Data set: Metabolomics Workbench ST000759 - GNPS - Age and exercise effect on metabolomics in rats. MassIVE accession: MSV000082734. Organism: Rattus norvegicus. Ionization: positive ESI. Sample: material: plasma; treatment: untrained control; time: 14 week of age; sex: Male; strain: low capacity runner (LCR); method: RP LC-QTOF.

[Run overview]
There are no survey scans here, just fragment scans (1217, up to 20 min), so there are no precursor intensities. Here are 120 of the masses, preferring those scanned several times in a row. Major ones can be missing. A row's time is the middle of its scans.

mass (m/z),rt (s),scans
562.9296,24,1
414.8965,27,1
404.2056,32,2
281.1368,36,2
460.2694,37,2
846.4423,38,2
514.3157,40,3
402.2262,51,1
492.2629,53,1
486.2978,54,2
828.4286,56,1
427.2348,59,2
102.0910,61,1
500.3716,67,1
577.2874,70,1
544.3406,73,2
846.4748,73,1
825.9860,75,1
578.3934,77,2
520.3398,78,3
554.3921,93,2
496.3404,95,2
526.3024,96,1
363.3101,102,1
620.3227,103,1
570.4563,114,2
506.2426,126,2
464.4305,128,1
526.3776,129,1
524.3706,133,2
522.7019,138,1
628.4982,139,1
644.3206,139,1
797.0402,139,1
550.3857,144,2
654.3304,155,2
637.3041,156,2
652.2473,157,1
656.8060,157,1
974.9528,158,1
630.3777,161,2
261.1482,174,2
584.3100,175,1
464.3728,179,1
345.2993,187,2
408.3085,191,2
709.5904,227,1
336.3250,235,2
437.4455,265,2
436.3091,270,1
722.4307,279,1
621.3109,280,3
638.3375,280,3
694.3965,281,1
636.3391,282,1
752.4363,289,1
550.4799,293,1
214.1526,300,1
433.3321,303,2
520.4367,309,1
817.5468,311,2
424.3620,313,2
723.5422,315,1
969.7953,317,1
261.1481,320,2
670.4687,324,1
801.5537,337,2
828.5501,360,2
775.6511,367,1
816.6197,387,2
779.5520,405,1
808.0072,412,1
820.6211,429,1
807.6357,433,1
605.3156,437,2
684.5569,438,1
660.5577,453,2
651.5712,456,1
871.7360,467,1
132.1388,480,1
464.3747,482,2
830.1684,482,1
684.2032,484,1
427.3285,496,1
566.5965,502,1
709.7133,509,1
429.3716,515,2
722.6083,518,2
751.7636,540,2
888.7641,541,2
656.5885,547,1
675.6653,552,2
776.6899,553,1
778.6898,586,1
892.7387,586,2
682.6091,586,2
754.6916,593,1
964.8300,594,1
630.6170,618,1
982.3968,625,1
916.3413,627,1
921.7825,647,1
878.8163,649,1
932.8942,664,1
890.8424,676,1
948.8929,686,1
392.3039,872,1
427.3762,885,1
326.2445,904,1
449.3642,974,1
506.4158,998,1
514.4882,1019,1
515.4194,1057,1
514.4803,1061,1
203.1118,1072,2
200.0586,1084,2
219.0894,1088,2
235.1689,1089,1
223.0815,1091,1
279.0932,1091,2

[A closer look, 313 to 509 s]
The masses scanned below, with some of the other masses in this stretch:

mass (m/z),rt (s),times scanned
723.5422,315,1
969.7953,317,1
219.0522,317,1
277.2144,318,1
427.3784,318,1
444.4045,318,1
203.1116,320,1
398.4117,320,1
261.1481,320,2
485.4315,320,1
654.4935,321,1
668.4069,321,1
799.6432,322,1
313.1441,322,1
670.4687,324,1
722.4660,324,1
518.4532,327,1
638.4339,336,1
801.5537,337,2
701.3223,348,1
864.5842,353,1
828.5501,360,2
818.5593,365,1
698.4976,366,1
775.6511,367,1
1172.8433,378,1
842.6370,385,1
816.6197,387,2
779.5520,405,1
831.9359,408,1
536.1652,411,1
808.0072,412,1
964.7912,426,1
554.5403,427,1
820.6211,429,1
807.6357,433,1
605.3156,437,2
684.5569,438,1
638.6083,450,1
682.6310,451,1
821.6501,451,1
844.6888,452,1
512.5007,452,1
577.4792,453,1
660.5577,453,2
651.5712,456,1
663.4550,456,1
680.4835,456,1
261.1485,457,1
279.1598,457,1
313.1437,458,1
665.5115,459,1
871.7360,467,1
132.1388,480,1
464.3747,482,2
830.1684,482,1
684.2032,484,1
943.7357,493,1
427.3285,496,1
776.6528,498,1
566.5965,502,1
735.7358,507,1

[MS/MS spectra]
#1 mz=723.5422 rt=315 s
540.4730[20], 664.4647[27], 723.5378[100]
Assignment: A weak lead: SM 34:2;O2, C39H77N2O6P, [M+Na]+. Estimated probability 0.55.
Assigned peaks: m/z 664.4647 C36H68NNaO6P+ loss of C3H9N; m/z 723.5378 C39H77N2NaO6P+ precursor

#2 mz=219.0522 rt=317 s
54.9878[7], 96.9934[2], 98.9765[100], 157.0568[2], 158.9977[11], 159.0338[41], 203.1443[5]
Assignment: Likely metal adduct ion. Estimated probability 0.60.

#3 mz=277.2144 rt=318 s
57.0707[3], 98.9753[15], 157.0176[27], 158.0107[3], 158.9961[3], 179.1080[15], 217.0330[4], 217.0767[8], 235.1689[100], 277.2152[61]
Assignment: Mass differences fit C3H6 to 235.1689. Candidate ion formulas, none certain: C18H29O2+ 0.32.

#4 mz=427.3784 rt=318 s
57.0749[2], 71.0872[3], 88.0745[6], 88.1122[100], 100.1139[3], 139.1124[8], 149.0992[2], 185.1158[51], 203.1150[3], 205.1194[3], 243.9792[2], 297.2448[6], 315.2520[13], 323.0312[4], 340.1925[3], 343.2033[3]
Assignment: Composition C26H51O4+; not identified further. This scan alone may not settle the call.

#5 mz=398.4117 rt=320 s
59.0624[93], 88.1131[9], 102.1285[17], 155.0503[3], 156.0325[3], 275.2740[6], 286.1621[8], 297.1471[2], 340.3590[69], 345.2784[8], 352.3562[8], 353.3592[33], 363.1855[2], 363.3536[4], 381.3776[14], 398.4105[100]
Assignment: By mass alone: 102.1285 C6H16N+, 88.1131 C5H14N+.

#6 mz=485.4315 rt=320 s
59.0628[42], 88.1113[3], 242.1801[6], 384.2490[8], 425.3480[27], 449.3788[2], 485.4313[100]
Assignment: Composition C28H57N2O4+; not identified further. Another ion of the same compound would help confirm this.

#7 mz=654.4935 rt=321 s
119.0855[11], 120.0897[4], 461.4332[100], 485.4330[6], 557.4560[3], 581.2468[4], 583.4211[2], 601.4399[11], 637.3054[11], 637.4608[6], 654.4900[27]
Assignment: Ion C37H68NO8+, likely [M+NH4]+ of C37H64O8; structure open. Estimated probability 0.77.
Assigned peaks: m/z 119.0855 C9H11+; m/z 461.4332 C31H57O2+; m/z 485.4330 C33H57O2+; m/z 654.4900 C37H68NO8+ precursor

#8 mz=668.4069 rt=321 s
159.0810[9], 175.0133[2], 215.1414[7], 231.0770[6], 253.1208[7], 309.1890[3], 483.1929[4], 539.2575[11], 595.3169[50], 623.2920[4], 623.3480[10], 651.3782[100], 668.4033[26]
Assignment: Candidate ion formulas, none certain: C41H54N3O5+ 0.17.

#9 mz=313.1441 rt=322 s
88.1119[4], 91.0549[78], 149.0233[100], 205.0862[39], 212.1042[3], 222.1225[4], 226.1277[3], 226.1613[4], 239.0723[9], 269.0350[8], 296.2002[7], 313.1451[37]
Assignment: Likely Benzyl butyl phthalate, CCCCOC(=O)c1ccccc1C(=O)OCc1ccccc1 or a close isomer (C19H20O4, [M+H]+). Estimated probability 0.81. Likely class: Benzene and substituted derivatives.
Assigned peaks: m/z 91.0549 C7H7+; m/z 149.0233 C8H5O3+; m/z 205.0862 C12H13O3+; m/z 239.0723 C15H11O3+ loss of C4H10O; m/z 313.1451 C19H21O4+ precursor
Candidates for C19H20O4 [M+H]+, with the chance of each: Benzyl butyl phthalate, CCCCOC(=O)c1ccccc1C(=O)OCc1ccccc1 (0.45); none of these (0.55)

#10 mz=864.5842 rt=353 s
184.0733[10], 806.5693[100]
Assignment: Best ion formula, uncertain: C47H88KNO8P+. Another ion of the same compound would help confirm this. Much of the strong signal is not assigned to this ion.

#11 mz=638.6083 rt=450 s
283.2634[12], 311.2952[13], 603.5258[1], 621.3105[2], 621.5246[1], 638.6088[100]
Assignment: Best ion formula, uncertain: C40H80NO4+. Estimated probability 0.62.
Assigned peaks: m/z 283.2634 C18H35O2+; m/z 311.2952 C20H39O2+; m/z 638.6088 C40H80NO4+ precursor

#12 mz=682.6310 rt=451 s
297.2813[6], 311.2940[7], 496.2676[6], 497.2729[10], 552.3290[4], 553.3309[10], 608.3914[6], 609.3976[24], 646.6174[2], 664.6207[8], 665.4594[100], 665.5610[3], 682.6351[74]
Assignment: Best ion formula, uncertain: C42H84NO5+. Much of the strong signal is not assigned to this ion.

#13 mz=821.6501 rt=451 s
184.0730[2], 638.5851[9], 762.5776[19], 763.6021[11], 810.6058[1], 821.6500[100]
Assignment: Likely the lipid SM 41:2;O2 (C46H91N2O6P, [M+Na]+). Estimated probability 0.90.
Assigned peaks: m/z 762.5776 C43H82NNaO6P+ loss of C3H9N; m/z 763.6021 C44H85NaO6P+ loss of C2H6N2; m/z 821.6500 C46H91N2NaO6P+ precursor

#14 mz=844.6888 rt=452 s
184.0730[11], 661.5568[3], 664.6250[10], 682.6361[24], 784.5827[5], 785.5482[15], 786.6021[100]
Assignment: Composition C48H94NO10+; not identified further.

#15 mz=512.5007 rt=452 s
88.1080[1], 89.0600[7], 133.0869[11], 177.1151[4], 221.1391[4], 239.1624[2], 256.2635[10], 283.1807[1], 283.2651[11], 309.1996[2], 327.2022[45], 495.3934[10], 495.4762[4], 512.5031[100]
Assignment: By mass alone: 133.0869 C6H13O3+, 89.0600 C4H9O2+. Commonly read as 133.0869 (polyethylene glycol unit), though other structures fit.

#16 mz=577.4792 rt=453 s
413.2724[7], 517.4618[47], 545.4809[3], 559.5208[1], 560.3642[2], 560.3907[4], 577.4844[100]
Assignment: Best ion formula, uncertain: C34H66NaO5+.

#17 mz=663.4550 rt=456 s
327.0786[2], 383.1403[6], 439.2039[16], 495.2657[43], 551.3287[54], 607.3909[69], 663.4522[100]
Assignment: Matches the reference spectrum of Tris(2,4-di-tert-butylphenyl)phosphate. Formula C42H63O4P, ion [M+H]+, structure CC(C)(C)c1ccc(OP(=O)(Oc2ccc(C(C)(C)C)cc2C(C)(C)C)Oc2ccc(C(C)(C)C)cc2C(C)(C)C)c(C(C)(C)C)c1.
Assigned peaks: m/z 383.1403 C22H24O4P+; m/z 439.2039 C26H32O4P+; m/z 495.2657 C30H40O4P+; m/z 551.3287 C34H48O4P+; m/z 607.3909 C38H56O4P+ loss of C4H8; m/z 663.4522 C42H64O4P+ precursor

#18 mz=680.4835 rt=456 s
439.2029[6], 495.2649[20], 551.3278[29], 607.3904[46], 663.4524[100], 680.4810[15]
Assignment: Appears at about the same time as scan 17, and the two masses fit one molecule, C42H63O4P, as [M+H]+ there and [M+NH4]+ here. [M+NH4]+ of C42H63O4P, probably Tris(2,4-di-tert-butylphenyl)phosphate, CC(C)(C)c1ccc(OP(=O)(Oc2ccc(C(C)(C)C)cc2C(C)(C)C)Oc2ccc(C(C)(C)C)cc2C(C)(C)C)c(C(C)(C)C)c1. Estimated probability 0.73.
Assigned peaks: m/z 439.2029 C26H32O4P+; m/z 495.2649 C30H40O4P+; m/z 551.3278 C34H48O4P+; m/z 607.3904 C38H56O4P+ loss of C4H11N; m/z 663.4524 C42H64O4P+ loss of NH3; m/z 680.4810 C42H67NO4P+ precursor
Candidates for C42H63O4P [M+NH4]+, with the chance of each: Tris(2,4-di-tert-butylphenyl)phosphate, CC(C)(C)c1ccc(OP(=O)(Oc2ccc(C(C)(C)C)cc2C(C)(C)C)Oc2ccc(C(C)(C)C)cc2C(C)(C)C)c(C(C)(C)C)c1 (0.73); tris(3,5-ditert-butylphenyl) phosphate, CC(C)(C)c1cc(OP(=O)(Oc2cc(C(C)(C)C)cc(C(C)(C)C)c2)Oc2cc(C(C)(C)C)cc(C(C)(C)C)c2)cc(C(C)(C)C)c1 (0.04); none of these (0.23)

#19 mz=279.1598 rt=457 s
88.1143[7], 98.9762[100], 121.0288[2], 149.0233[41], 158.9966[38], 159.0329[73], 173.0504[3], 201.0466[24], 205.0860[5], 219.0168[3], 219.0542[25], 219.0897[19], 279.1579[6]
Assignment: Probably not a sample metabolite as such: calcium adduct ion, CaC10H27N2O4+. Estimated probability 0.73.

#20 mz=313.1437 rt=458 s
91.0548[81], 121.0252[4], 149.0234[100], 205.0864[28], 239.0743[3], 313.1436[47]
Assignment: Likely Benzyl butyl phthalate, CCCCOC(=O)c1ccccc1C(=O)OCc1ccccc1 or a close isomer (C19H20O4, [M+H]+). Estimated probability 0.81.
Assigned peaks: m/z 91.0548 C7H7+; m/z 149.0234 C8H5O3+; m/z 205.0864 C12H13O3+; m/z 313.1436 C19H21O4+ precursor
Candidates for C19H20O4 [M+H]+, with the chance of each: Benzyl butyl phthalate, CCCCOC(=O)c1ccccc1C(=O)OCc1ccccc1 (0.45); none of these (0.55)

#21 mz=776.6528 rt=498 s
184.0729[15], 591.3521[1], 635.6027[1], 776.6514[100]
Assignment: Ion C44H91NO7P+, likely [M+H]+ of C44H90NO7P; structure open. Estimated probability 0.84.
Assigned peaks: m/z 184.0729 C5H15NO4P+; m/z 635.6027 C41H79O4+; m/z 776.6514 C44H91NO7P+ precursor

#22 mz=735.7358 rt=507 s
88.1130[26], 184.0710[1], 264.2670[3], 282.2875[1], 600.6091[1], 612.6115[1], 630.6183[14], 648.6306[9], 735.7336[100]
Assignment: By mass alone: 88.1130 C5H14N+. Candidate ion formulas, none certain: C47H95N2O3+ 0.16.

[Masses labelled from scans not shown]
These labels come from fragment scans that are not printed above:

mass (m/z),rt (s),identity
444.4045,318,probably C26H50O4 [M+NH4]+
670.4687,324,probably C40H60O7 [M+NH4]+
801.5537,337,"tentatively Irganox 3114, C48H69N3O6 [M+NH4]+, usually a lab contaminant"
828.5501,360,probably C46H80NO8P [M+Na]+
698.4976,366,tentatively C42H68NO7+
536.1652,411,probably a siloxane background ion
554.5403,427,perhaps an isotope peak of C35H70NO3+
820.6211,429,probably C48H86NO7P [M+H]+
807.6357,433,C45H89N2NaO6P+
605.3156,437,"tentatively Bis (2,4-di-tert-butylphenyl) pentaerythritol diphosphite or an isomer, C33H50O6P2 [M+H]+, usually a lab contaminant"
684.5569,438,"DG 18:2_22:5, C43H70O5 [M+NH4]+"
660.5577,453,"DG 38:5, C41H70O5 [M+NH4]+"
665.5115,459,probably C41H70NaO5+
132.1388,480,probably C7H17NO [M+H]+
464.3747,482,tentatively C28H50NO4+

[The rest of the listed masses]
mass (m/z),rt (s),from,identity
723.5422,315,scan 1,"tentatively SM 34:2;O2, C39H77N2O6P [M+Na]+"
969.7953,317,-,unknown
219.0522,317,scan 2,probably a metal adduct ion
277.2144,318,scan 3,unknown
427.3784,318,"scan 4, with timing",probably [M+H]+ of the molecule that gives 444.4045 (C26H50O4)
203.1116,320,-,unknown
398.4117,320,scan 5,unknown
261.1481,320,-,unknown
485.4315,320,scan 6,probably C28H57N2O4+
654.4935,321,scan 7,probably C37H64O8 [M+NH4]+
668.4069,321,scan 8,unknown
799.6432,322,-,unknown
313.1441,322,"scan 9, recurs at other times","likely Benzyl butyl phthalate or an isomer, C19H20O4 [M+H]+, usually a lab contaminant (perhaps background, or a peak's tail)"
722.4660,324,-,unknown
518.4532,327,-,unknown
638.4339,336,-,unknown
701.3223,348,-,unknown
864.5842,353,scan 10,tentatively C47H88KNO8P+ (the spectrum may be mixed)
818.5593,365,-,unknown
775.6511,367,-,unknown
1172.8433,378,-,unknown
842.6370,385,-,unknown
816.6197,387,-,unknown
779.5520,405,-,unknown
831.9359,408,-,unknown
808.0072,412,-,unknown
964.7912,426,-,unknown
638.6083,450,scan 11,tentatively C40H80NO4+
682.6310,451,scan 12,tentatively C42H84NO5+ (the spectrum may be mixed)
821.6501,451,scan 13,"likely SM 41:2;O2, C46H91N2O6P [M+Na]+"
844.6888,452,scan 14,probably C48H94NO10+
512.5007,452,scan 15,unknown
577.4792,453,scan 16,tentatively C34H66NaO5+
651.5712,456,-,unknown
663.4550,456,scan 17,"putatively Tris(2,4-di-tert-butylphenyl)phosphate, C42H63O4P [M+H]+, usually a lab contaminant"
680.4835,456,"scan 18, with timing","probably [M+NH4]+ of the molecule that gives 663.4550 (putatively Tris(2,4-di-tert-butylphenyl)phosphate), usually a lab contaminant"
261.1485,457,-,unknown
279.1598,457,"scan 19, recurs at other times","probably a calcium adduct ion (perhaps background, or a peak's tail)"
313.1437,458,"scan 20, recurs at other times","likely Benzyl butyl phthalate or an isomer, C19H20O4 [M+H]+, usually a lab contaminant (perhaps background, or a peak's tail)"
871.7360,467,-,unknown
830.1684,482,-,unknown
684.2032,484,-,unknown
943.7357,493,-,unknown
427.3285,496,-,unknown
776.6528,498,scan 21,probably C44H90NO7P [M+H]+
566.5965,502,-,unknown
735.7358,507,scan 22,unknown

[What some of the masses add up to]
- At 318 s, 2 masses probably come from one molecule, C26H50O4: 444.4045 [M+NH4]+ and 427.3784 [M+H]+.
- At 456 s, 2 masses probably come from one molecule, putatively Tris(2,4-di-tert-butylphenyl)phosphate (C42H63O4P), usually a lab contaminant: 663.4550 [M+H]+ and 680.4835 [M+NH4]+.